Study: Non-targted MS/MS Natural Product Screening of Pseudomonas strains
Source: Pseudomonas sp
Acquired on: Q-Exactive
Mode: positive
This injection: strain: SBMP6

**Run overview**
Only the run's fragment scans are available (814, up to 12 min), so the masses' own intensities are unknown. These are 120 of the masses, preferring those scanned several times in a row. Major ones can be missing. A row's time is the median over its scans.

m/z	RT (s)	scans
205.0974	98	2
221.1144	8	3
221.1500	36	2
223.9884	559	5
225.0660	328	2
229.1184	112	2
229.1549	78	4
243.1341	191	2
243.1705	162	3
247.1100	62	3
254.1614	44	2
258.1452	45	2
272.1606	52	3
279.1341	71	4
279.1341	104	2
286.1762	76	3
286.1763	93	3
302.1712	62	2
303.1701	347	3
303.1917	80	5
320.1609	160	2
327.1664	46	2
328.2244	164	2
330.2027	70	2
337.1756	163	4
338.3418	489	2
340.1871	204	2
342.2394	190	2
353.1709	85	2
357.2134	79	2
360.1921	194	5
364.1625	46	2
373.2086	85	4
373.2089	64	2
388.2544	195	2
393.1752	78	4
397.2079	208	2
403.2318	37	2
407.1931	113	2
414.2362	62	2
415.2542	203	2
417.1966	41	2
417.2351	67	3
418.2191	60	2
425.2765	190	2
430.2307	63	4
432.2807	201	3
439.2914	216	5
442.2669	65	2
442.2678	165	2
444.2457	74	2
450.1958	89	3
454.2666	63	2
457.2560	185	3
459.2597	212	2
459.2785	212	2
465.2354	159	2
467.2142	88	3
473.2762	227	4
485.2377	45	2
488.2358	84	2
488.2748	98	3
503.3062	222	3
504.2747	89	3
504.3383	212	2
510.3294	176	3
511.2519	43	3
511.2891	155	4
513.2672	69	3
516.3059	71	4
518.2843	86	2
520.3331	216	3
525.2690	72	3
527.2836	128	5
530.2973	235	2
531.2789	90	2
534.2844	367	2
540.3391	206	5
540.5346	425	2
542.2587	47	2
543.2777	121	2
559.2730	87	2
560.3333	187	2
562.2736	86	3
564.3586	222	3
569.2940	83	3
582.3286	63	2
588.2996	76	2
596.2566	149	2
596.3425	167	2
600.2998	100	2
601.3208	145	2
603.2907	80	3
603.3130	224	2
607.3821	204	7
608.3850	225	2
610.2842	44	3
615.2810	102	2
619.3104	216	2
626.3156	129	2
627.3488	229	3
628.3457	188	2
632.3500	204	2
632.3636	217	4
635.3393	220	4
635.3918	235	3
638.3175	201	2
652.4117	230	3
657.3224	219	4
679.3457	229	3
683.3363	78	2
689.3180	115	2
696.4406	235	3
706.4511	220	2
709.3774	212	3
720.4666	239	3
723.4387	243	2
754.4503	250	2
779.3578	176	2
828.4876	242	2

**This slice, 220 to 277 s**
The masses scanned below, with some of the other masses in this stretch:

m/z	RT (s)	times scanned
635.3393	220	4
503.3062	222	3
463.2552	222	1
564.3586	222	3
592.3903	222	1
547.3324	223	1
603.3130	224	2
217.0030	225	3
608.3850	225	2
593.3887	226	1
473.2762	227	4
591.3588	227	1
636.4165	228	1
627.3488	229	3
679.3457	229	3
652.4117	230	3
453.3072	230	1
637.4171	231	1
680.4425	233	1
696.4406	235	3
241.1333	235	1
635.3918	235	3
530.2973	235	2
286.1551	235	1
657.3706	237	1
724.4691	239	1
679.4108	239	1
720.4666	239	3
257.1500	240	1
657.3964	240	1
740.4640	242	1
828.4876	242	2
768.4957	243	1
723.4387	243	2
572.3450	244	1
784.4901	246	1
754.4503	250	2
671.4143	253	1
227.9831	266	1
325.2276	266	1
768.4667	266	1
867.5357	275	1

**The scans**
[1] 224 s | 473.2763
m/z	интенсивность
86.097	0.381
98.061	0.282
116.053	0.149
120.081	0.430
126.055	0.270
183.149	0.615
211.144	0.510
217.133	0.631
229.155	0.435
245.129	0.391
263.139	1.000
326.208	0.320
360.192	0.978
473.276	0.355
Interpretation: Likely formula C25H36N4O5 ([M+H]+, ion C25H37N4O5+). Likely class: Polypeptides.
Ranked candidates for C25H36N4O5 [M+H]+:
CCC(C)C(NC(=O)C1CCCN1C(=O)C1CCCN1C(=O)C(N)Cc1ccccc1)C(=O)O (in silico) 0.08
CC(C)CC(NC(=O)C1CCCN1C(=O)C1CCCN1C(=O)C(N)Cc1ccccc1)C(=O)O (in silico) 0.03
other 0.89
Fragment ions:
473.276 = precursor
360.192 = C19H26N3O4+
326.208 = C16H28N3O4+
263.139 = C14H19N2O3+
245.129 = C14H17N2O2+
229.155 = C11H21N2O3+
217.133 = C13H17N2O+
211.144 = C11H19N2O2+
183.149 = C10H19N2O+
126.055 = C6H8NO2+
120.081 = C8H10N+
98.061 = C5H8NO+
86.097 = C5H12N+

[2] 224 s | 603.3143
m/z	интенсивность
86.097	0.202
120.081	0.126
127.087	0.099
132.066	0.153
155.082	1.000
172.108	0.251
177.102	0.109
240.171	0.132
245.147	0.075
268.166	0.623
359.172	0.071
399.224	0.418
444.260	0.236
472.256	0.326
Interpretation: Likely formula C29H42N6O8 ([M+H]+, ion C29H43N6O8+).
Fragment ions:
472.256 = C24H34N5O5+
399.224 = C18H31N4O6+
359.172 = C18H23N4O4+
268.166 = C13H22N3O3+
240.171 = C12H22N3O2+
177.102 = C10H13N2O+
172.108 = C7H14N3O2+
155.082 = C7H11N2O2+
132.066 = C5H10NO3+
127.087 = C6H11N2O+
120.081 = C8H10N+
86.097 = C5H12N+

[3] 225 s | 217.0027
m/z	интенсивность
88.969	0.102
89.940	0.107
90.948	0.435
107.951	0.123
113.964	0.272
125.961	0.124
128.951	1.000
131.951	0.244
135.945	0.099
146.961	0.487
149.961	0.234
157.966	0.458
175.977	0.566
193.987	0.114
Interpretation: Likely inorganic or metal-containing ion.

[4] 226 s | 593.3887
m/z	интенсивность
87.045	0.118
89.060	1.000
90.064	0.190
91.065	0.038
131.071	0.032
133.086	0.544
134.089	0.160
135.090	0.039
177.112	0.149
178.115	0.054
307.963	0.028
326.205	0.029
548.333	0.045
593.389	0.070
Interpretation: Fragments with one fitting formula: 133.086 C6H13O3+, 89.060 C4H9O2+, 87.045 C4H7O2+. Often a marker: 133.086 (polyethylene glycol unit), 89.060 (polyethylene glycol unit); isomers are possible.

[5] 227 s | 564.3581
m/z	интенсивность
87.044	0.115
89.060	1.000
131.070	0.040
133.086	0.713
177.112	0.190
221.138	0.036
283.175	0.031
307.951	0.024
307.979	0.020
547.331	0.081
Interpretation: Putatively dodecaethylene glycol (C24H50O13, [M+NH4]+): OCCOCCOCCOCCOCCOCCOCCOCCOCCOCCOCCOCCO. Class: Organic oxygen compounds / Organooxygen compounds.
Fragment ions:
221.138 = C10H21O5+
177.112 = C8H17O4+
133.086 = C6H13O3+
131.070 = C6H11O3+
89.060 = C4H9O2+
87.044 = C4H7O2+

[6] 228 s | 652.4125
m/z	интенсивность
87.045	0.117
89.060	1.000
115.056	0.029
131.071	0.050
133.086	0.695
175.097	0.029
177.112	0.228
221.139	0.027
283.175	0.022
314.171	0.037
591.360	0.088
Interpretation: Tentative: HO-PEG14-OH (C28H58O15, [M+NH4]+), C(COCCOCCOCCOCCOCCOCCOCCO)OCCOCCOCCOCCOCCOCCO, or a close isomer.
Fragment ions:
221.139 = C10H21O5+
177.112 = C8H17O4+
175.097 = C8H15O4+
133.086 = C6H13O3+
131.071 = C6H11O3+
89.060 = C4H9O2+
87.045 = C4H7O2+

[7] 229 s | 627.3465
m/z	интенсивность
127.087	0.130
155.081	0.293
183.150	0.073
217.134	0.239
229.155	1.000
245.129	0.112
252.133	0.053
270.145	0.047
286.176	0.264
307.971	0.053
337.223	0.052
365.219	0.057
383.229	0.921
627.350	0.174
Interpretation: Fragments with one fitting formula: 155.081 C7H11N2O2+, 127.087 C6H11N2O+.

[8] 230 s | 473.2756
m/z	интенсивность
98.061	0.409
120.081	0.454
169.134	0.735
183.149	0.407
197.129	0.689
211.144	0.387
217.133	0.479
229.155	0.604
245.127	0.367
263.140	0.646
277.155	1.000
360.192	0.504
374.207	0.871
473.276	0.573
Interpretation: Likely formula C25H36N4O5 ([M+H]+, ion C25H37N4O5+).
Fragment ions:
473.276 = precursor
374.207 = C20H28N3O4+
360.192 = C19H26N3O4+
277.155 = C15H21N2O3+
263.140 = C14H19N2O3+
229.155 = C11H21N2O3+
217.133 = C13H17N2O+
211.144 = C11H19N2O2+
197.129 = C10H17N2O2+
183.149 = C10H19N2O+
169.134 = C9H17N2O+
120.081 = C8H10N+
98.061 = C5H8NO+

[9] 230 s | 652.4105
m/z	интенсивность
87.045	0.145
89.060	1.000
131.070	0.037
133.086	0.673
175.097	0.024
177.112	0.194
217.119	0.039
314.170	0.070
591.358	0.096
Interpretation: Formula C28H58O15, ion [M+NH4]+. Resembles HO-PEG14-OH (C(COCCOCCOCCOCCOCCOCCOCCOCCO)OCCOCCOCCOCCOCCO) but not peak for peak; possibly an isomer.
Fragment ions:
177.112 = C8H17O4+
175.097 = C8H15O4+
133.086 = C6H13O3+
131.070 = C6H11O3+
89.060 = C4H9O2+
87.045 = C4H7O2+

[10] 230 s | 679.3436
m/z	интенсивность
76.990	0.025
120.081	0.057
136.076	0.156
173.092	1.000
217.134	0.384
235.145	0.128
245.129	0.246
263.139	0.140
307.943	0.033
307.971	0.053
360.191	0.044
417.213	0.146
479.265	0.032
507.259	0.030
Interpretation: Likely formula C35H46N6O8 ([M+H]+, ion C35H47N6O8+). Likely class: Carboxylic acids and derivatives.
Ranked candidates for C35H46N6O8 [M+H]+:
CC(C)C(NC(=O)C(N)Cc1ccc(O)cc1)C(=O)N1CCCC1C(=O)NC(Cc1ccccc1)C(=O)N1CCCC1C(=O)NCC(=O)O (in silico) 0.18
CC(C)C(N)C(=O)NC(Cc1ccc(O)cc1)C(=O)N1CCCC1C(=O)NC(Cc1ccccc1)C(=O)N1CCCC1C(=O)NCC(=O)O 0.05
other 0.77
Fragment ions:
417.213 = C21H29N4O5+
245.129 = C14H17N2O2+
235.145 = C13H19N2O2+
217.134 = C13H17N2O+
173.092 = C7H13N2O3+
136.076 = C8H10NO+
120.081 = C8H10N+

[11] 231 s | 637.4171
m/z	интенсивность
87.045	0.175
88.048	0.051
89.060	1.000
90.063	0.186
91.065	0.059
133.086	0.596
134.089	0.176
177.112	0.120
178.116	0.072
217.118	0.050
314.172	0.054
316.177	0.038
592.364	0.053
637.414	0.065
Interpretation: Fragments with one fitting formula: 133.086 C6H13O3+, 89.060 C4H9O2+, 87.045 C4H7O2+. Often a marker: 133.086 (polyethylene glycol unit), 89.060 (polyethylene glycol unit); isomers are possible.

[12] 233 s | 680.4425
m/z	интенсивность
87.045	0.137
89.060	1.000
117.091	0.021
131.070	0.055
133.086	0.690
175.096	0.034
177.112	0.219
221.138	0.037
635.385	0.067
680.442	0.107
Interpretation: Likely formula C30H62O15 ([M+NH4]+, ion C30H66NO15+). Likely class: Organooxygen compounds.
Ranked candidates for C30H62O15 [M+NH4]+:
CCOCCOCCOCCOCCOCCOCCOCCOCCOCCOCCOCCOCCOCCOCCO 0.43
OCCOCCOCCOCCOCCOCCOCCCCOCCOCCOCCOCCOCCOCCOCCO 0.17
other 0.40
Fragment ions:
680.442 = precursor
635.385 = C28H59O15+
177.112 = C8H17O4+
133.086 = C6H13O3+
131.070 = C6H11O3+
89.060 = C4H9O2+
87.045 = C4H7O2+

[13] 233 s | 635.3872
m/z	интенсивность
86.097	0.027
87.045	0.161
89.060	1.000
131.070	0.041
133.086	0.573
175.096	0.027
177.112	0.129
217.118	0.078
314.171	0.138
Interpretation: [M+H]+ of C28H58O15, probably HO-PEG14-OH, OCCOCCOCCOCCOCCOCCOCCOCCOCCOCCOCCOCCOCCOCCO. Likely class: Organooxygen compounds.
Ranked candidates for C28H58O15 [M+H]+:
HO-PEG14-OH, OCCOCCOCCOCCOCCOCCOCCOCCOCCOCCOCCOCCOCCOCCO 0.82
other 0.18
Fragment ions:
177.112 = C8H17O4+
133.086 = C6H13O3+
131.070 = C6H11O3+
89.060 = C4H9O2+
87.045 = C4H7O2+

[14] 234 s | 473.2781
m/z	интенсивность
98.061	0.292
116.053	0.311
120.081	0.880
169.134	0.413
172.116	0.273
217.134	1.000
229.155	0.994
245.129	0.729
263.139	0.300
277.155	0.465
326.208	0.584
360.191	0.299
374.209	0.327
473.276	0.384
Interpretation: Likely formula C25H36N4O5 ([M+H]+, ion C25H37N4O5+). Likely class: Polypeptides.
Ranked candidates for C25H36N4O5 [M+H]+:
CCC(C)C(NC(=O)C1CCCN1C(=O)C1CCCN1C(=O)C(N)Cc1ccccc1)C(=O)O (in silico) 0.08
CC(C)CC(NC(=O)C1CCCN1C(=O)C1CCCN1C(=O)C(N)Cc1ccccc1)C(=O)O (in silico) 0.03
other 0.89
Fragment ions:
473.276 = precursor
374.209 = C22H30O5+•
326.208 = C16H28N3O4+
277.155 = C15H21N2O3+
263.139 = C14H19N2O3+
245.129 = C14H17N2O2+
229.155 = C11H21N2O3+
217.134 = C13H17N2O+
169.134 = C9H17N2O+
120.081 = C8H10N+
98.061 = C5H8NO+

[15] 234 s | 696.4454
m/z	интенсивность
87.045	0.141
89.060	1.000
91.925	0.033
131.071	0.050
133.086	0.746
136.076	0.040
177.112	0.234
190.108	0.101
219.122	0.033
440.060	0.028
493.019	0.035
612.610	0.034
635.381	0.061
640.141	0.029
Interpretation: Candidate ion formulas, none certain: C34H67NO11P+ 0.71; C39H63NNaO8+ 0.11. The first would be C34H66NO11P as [M+H]+. Under C34H67NO11P+: fragment formulas: 190.108 C8H16NO4+, 177.112 C8H17O4+, 133.086 C6H13O3+, 131.071 C6H11O3+, 89.060 C4H9O2+, 87.045 C4H7O2+.

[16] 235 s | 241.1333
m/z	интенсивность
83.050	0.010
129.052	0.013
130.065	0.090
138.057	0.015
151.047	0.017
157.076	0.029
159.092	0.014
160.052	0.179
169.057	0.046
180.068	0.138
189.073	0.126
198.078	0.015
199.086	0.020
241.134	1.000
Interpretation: Neutral losses: C3H6 to 199.086. Fragments with one fitting formula: 159.092 C10H11N2+, 157.076 C10H9N2+, 130.065 C9H8N+, 83.050 C5H7O+. Often a marker: 130.065 (indole methylene); isomers are possible.

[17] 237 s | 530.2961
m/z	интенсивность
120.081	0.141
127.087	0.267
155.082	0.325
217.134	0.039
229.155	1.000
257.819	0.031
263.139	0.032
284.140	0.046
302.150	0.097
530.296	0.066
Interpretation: Likely formula C27H39N5O6 ([M+H]+, ion C27H40N5O6+). Likely class: Polypeptides.
Ranked candidates for C27H39N5O6 [M+H]+:
CCC(C)C(NC(=O)C1CCCN1C(=O)C(Cc1ccccc1)NC(=O)C1CCCN1C(=O)CN)C(=O)O 0.49
CC(C)CC(NC(=O)C1CCCN1C(=O)C(Cc1ccccc1)NC(=O)C1CCCN1C(=O)CN)C(=O)O 0.21
other 0.30
Fragment ions:
530.296 = precursor
302.150 = C16H20N3O3+
284.140 = C16H18N3O2+
229.155 = C11H21N2O3+
155.082 = C7H11N2O2+
127.087 = C6H11N2O+
120.081 = C8H10N+

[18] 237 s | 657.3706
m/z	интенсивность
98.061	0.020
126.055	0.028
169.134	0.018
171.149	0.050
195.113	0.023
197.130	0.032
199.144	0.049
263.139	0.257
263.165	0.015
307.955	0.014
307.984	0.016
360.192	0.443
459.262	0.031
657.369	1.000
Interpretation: Fragments with one fitting formula: 171.149 C9H19N2O+, 126.055 C6H8NO2+.

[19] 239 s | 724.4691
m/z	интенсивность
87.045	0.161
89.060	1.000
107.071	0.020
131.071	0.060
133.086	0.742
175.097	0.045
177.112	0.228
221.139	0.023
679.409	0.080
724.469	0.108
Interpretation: Ion formula probably C32H70NO16+.
Ranked candidates for C32H66O16 [M+NH4]+:
OCCOCCOCCOCCOCCOCCOCCOCCCCOCCOCCOCCOCCOCCOCCOCCO (in silico) 0.11
CCOCCOCCOCCOCCOCCOCCOCCOCCOCCOCCOCCOCCOCCOCCOCCO 0.04
other 0.85
Fragment ions:
724.469 = precursor
177.112 = C8H17O4+
175.097 = C8H15O4+
133.086 = C6H13O3+
131.071 = C6H11O3+
89.060 = C4H9O2+
87.045 = C4H7O2+

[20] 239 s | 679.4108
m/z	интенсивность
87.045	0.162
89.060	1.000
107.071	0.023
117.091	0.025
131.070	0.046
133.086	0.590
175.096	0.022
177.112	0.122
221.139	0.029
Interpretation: [M+H]+ of C30H62O16, probably HO-PEG15-OH, OCCOCCOCCOCCOCCOCCOCCOCCOCCOCCOCCOCCOCCOCCOCCO. Likely class: Organooxygen compounds.
Ranked candidates for C30H62O16 [M+H]+:
HO-PEG15-OH, OCCOCCOCCOCCOCCOCCOCCOCCOCCOCCOCCOCCOCCOCCOCCO 0.86
other 0.14
Fragment ions:
177.112 = C8H17O4+
133.086 = C6H13O3+
131.070 = C6H11O3+
89.060 = C4H9O2+
87.045 = C4H7O2+

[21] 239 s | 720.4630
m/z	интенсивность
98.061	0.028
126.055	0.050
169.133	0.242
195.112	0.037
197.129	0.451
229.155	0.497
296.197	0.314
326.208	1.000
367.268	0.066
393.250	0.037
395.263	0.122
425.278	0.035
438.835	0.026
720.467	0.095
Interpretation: Fragments with one fitting formula: 169.133 C9H17N2O+, 126.055 C6H8NO2+.

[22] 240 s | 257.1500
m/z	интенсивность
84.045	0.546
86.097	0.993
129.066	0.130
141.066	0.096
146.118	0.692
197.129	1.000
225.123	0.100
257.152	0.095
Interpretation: Likely formula C12H20N2O4 ([M+H]+, ion C12H21N2O4+). Likely class: Carboxylic acids and derivatives.
Ranked candidates for C12H20N2O4 [M+H]+:
Pyroglutamylleucine methyl ester, COC(=O)C(CC(C)C)NC(=O)C1CCC(=O)N1 0.18
other 0.82
Fragment ions:
257.152 = precursor
225.123 = C11H17N2O3+
197.129 = C10H17N2O2+
146.118 = C7H16NO2+
141.066 = C6H9N2O2+
129.066 = C5H9N2O2+
86.097 = C5H12N+
84.045 = C4H6NO+

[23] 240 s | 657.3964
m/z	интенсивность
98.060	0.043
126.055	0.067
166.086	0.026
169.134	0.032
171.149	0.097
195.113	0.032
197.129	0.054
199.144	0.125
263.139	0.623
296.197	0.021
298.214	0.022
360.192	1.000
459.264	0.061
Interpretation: [M+H]+ of C34H52N6O7; probably CC(C)C(N)C(=O)NC(C(=O)NC(C(=O)N1CCCC1C(=O)N1CCCC1C(=O)NC(Cc1ccccc1)C(=O)O)C(C)C)C(C)C or a near isomer. Likely class: Polypeptides.
Fragment ions:
360.192 = C19H26N3O4+
263.139 = C14H19N2O3+
199.144 = C10H19N2O2+
197.129 = C10H17N2O2+
171.149 = C9H19N2O+
126.055 = C6H8NO2+
98.060 = C5H8NO+

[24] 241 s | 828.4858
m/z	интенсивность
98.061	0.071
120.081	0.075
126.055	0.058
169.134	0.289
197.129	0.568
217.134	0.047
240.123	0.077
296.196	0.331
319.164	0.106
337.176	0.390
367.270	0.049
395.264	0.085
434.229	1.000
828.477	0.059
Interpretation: Fragments with one fitting formula: 169.134 C9H17N2O+, 126.055 C6H8NO2+, 120.081 C8H10N+, 98.061 C5H8NO+.

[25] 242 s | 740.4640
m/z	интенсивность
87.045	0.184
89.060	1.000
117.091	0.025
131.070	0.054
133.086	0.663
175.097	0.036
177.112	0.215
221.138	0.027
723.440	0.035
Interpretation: [M+NH4]+ of C32H66O17, probably HO-PEG16-OH, OCCOCCOCCOCCOCCOCCOCCOCCOCCOCCOCCOCCOCCOCCOCCOCCO. Likely class: Organooxygen compounds.
Ranked candidates for C32H66O17 [M+NH4]+:
HO-PEG16-OH, OCCOCCOCCOCCOCCOCCOCCOCCOCCOCCOCCOCCOCCOCCOCCOCCO 0.84
other 0.16
Fragment ions:
177.112 = C8H17O4+
133.086 = C6H13O3+
131.070 = C6H11O3+
89.060 = C4H9O2+
87.045 = C4H7O2+

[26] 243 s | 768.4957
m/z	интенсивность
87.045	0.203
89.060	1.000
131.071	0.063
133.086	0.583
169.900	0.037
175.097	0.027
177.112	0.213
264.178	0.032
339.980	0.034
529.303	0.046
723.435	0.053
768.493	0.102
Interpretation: Likely formula C34H70O17 ([M+NH4]+, ion C34H74NO17+). Likely class: Organooxygen compounds.
Ranked candidates for C34H70O17 [M+NH4]+:
CCC(CO)(COCCOCCOCCOCCOCCOCCOCCO)COCCOCCOCCOCCOCCOCCOCCO (in silico) 0.07
CCC(COCCOCCOCCOCCO)(COCCOCCOCCOCCOCCO)COCCOCCOCCOCCOCCO (in silico) 0.04
other 0.89
Fragment ions:
768.493 = precursor
177.112 = C8H17O4+
133.086 = C6H13O3+
131.071 = C6H11O3+
89.060 = C4H9O2+
87.045 = C4H7O2+

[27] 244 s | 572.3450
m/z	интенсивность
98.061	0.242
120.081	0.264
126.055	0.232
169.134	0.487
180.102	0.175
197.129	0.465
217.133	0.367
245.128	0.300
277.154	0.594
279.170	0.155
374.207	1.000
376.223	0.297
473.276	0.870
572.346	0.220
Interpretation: Tentatively CC(C)CC(NC(=O)C(Cc1ccccc1)NC(=O)C1CCCN1C(=O)C1CCCN1C(=O)C(N)C(C)C)C(=O)O or a related isomer (C30H45N5O6, [M+H]+). Likely class: Polypeptides.
Fragment ions:
572.346 = precursor
473.276 = C25H37N4O5+
376.223 = C20H30N3O4+
374.207 = C20H28N3O4+
279.170 = C15H23N2O3+
277.154 = C15H21N2O3+
245.128 = C14H17N2O2+
217.133 = C13H17N2O+
197.129 = C10H17N2O2+
180.102 = C10H14NO2+
169.134 = C9H17N2O+
126.055 = C6H8NO2+
120.081 = C8H10N+
98.061 = C5H8NO+

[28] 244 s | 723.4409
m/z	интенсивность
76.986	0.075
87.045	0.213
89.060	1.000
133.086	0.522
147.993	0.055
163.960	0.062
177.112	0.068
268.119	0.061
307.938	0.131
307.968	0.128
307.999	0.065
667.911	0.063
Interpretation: Elutes with scan 25, and together they fit one molecule, C32H66O17, as [M+NH4]+ there and [M+H]+ here. HO-PEG16-OH, OCCOCCOCCOCCOCCOCCOCCOCCOCCOCCOCCOCCOCCOCCOCCOCCO; C32H66O17, [M+H]+. No standard was run. Likely class: Organooxygen compounds.
Ranked candidates for C32H66O17 [M+H]+:
HO-PEG16-OH, OCCOCCOCCOCCOCCOCCOCCOCCOCCOCCOCCOCCOCCOCCOCCOCCO 0.92
other 0.08
Fragment ions:
177.112 = C8H17O4+
133.086 = C6H13O3+
89.060 = C4H9O2+
87.045 = C4H7O2+

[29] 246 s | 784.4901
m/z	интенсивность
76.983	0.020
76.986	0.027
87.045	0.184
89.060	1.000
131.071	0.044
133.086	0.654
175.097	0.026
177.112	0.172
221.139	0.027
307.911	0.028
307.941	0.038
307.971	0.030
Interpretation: [M+NH4]+ of C34H70O18, probably HO-PEG17-OH, OCCOCCOCCOCCOCCOCCOCCOCCOCCOCCOCCOCCOCCOCCOCCOCCOCCO. Likely class: Organooxygen compounds.
Ranked candidates for C34H70O18 [M+NH4]+:
HO-PEG17-OH, OCCOCCOCCOCCOCCOCCOCCOCCOCCOCCOCCOCCOCCOCCOCCOCCOCCO 0.87
other 0.13
Fragment ions:
177.112 = C8H17O4+
133.086 = C6H13O3+
131.071 = C6H11O3+
89.060 = C4H9O2+
87.045 = C4H7O2+

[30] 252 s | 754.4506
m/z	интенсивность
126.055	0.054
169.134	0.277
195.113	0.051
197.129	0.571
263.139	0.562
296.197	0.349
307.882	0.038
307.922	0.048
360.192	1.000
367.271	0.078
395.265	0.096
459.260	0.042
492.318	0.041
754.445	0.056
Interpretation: Ion formula probably C39H60N7O8+.
Ranked candidates for C39H59N7O8 [M+H]+:
CC(C)C(NC(=O)C1CCCN1)C(=O)NC(C(=O)NC(C(=O)N1CCCC1C(=O)N1CCCC1C(=O)NC(Cc1ccccc1)C(=O)O)C(C)C)C(C)C (in silico) 0.07
CC(C)C(N)C(=O)N1CCCC1C(=O)NC(C(=O)NC(C(=O)N1CCCC1C(=O)N1CCCC1C(=O)NC(Cc1ccccc1)C(=O)O)C(C)C)C(C)C (in silico) 0.03
other 0.90
Fragment ions:
754.445 = precursor
492.318 = C25H42N5O5+
360.192 = C19H26N3O4+
296.197 = C15H26N3O3+
263.139 = C14H19N2O3+
197.129 = C10H17N2O2+
195.113 = C10H15N2O2+
169.134 = C9H17N2O+
126.055 = C6H8NO2+

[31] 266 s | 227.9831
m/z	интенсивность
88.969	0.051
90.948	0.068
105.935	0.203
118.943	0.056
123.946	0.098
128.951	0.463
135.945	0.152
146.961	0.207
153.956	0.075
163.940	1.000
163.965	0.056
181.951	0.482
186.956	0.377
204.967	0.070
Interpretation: Likely inorganic or metal-containing ion.

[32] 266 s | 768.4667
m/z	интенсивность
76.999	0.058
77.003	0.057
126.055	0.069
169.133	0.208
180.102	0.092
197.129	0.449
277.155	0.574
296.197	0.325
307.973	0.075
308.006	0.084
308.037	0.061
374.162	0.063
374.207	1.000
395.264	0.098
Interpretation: Fragments with one fitting formula: 126.055 C6H8NO2+.

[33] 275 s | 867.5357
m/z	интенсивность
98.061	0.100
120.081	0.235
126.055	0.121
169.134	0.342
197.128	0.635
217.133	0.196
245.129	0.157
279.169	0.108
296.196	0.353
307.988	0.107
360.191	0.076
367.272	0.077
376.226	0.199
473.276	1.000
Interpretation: Ion formula probably C45H71N8O9+.
Fragment ions:
376.226 = C21H26N7+
367.272 = C19H35N4O3+
296.196 = C13H24N6O2+•
279.169 = C11H19N8O+
245.129 = C14H17N2O2+
217.133 = C13H17N2O+
197.128 = C10H17N2O2+
169.134 = C9H17N2O+
126.055 = C6H8NO2+
120.081 = C8H10N+
98.061 = C5H8NO+

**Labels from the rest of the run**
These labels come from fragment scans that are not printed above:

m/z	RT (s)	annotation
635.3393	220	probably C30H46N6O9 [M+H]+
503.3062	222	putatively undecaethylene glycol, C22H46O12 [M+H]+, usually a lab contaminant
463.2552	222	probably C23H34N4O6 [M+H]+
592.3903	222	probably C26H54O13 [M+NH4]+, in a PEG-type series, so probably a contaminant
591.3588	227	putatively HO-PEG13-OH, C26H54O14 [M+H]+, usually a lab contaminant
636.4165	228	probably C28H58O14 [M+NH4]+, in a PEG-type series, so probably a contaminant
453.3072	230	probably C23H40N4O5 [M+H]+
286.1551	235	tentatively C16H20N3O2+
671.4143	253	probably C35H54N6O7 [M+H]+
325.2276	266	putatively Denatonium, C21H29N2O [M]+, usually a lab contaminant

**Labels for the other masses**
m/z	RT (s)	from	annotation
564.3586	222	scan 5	putatively dodecaethylene glycol, C24H50O13 [M+NH4]+, usually a lab contaminant
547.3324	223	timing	probably [M+H]+ of the molecule that gives 564.3586 (putatively dodecaethylene glycol), usually a lab contaminant
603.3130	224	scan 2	probably C29H42N6O8 [M+H]+
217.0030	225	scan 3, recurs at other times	probably an inorganic or metal-containing ion (perhaps background, or a peak's tail)
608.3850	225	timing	probably [M+NH4]+ of the molecule that gives 591.3588 (putatively HO-PEG13-OH), usually a lab contaminant
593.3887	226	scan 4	no label
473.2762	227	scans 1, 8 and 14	probably C25H36N4O5 [M+H]+
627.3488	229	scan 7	no label
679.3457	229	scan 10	probably C35H46N6O8 [M+H]+
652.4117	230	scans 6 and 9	tentatively HO-PEG14-OH or an isomer, C28H58O15 [M+NH4]+, usually a lab contaminant
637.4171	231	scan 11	no label
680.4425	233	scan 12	probably C30H62O15 [M+NH4]+, in a PEG-type series, so probably a contaminant
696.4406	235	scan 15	no label
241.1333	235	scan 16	no label
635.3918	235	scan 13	likely HO-PEG14-OH, C28H58O15 [M+H]+, usually a lab contaminant
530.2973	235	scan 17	probably C27H39N5O6 [M+H]+
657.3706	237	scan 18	no label
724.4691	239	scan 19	tentatively C32H70NO16+, in a PEG-type series, so probably a contaminant
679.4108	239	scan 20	likely HO-PEG15-OH, C30H62O16 [M+H]+, usually a lab contaminant
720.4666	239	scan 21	no label
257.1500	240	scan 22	probably C12H20N2O4 [M+H]+
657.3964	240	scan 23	likely CC(C)C(N)C(=O)NC(C(=O)NC(C(=O)N1CCCC1C(=O)N1CCCC1C(=O)NC(Cc1ccccc1)C(=O)O)C(C)C)C(C)C or an isomer, C34H52N6O7 [M+H]+
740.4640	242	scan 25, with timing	probably [M+NH4]+ of the molecule that gives 723.4387 (HO-PEG16-OH), usually a lab contaminant
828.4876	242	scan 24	no label
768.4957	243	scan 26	probably C34H70O17 [M+NH4]+, in a PEG-type series, so probably a contaminant
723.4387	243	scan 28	HO-PEG16-OH, C32H66O17 [M+H]+, usually a lab contaminant
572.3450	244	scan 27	tentatively CC(C)CC(NC(=O)C(Cc1ccccc1)NC(=O)C1CCCN1C(=O)C1CCCN1C(=O)C(N)C(C)C)C(=O)O or an isomer, C30H45N5O6 [M+H]+
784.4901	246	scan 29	likely HO-PEG17-OH, C34H70O18 [M+NH4]+, usually a lab contaminant
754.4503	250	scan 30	tentatively C39H60N7O8+
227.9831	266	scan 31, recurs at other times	probably an inorganic or metal-containing ion (perhaps background, or a peak's tail)
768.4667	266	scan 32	no label
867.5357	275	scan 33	tentatively C45H71N8O9+

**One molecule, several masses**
- At 222 s, 2 masses probably come from one molecule, putatively dodecaethylene glycol (C24H50O13), usually a lab contaminant: 564.3586 [M+NH4]+ and 547.3324 [M+H]+.
- At 227 s, 2 masses probably come from one molecule, putatively HO-PEG13-OH (C26H54O14), usually a lab contaminant: 591.3588 [M+H]+ and 608.3850 [M+NH4]+.
- At 243 s, 2 masses probably come from one molecule, HO-PEG16-OH (C32H66O17), usually a lab contaminant: 723.4387 [M+H]+ and 740.4640 [M+NH4]+.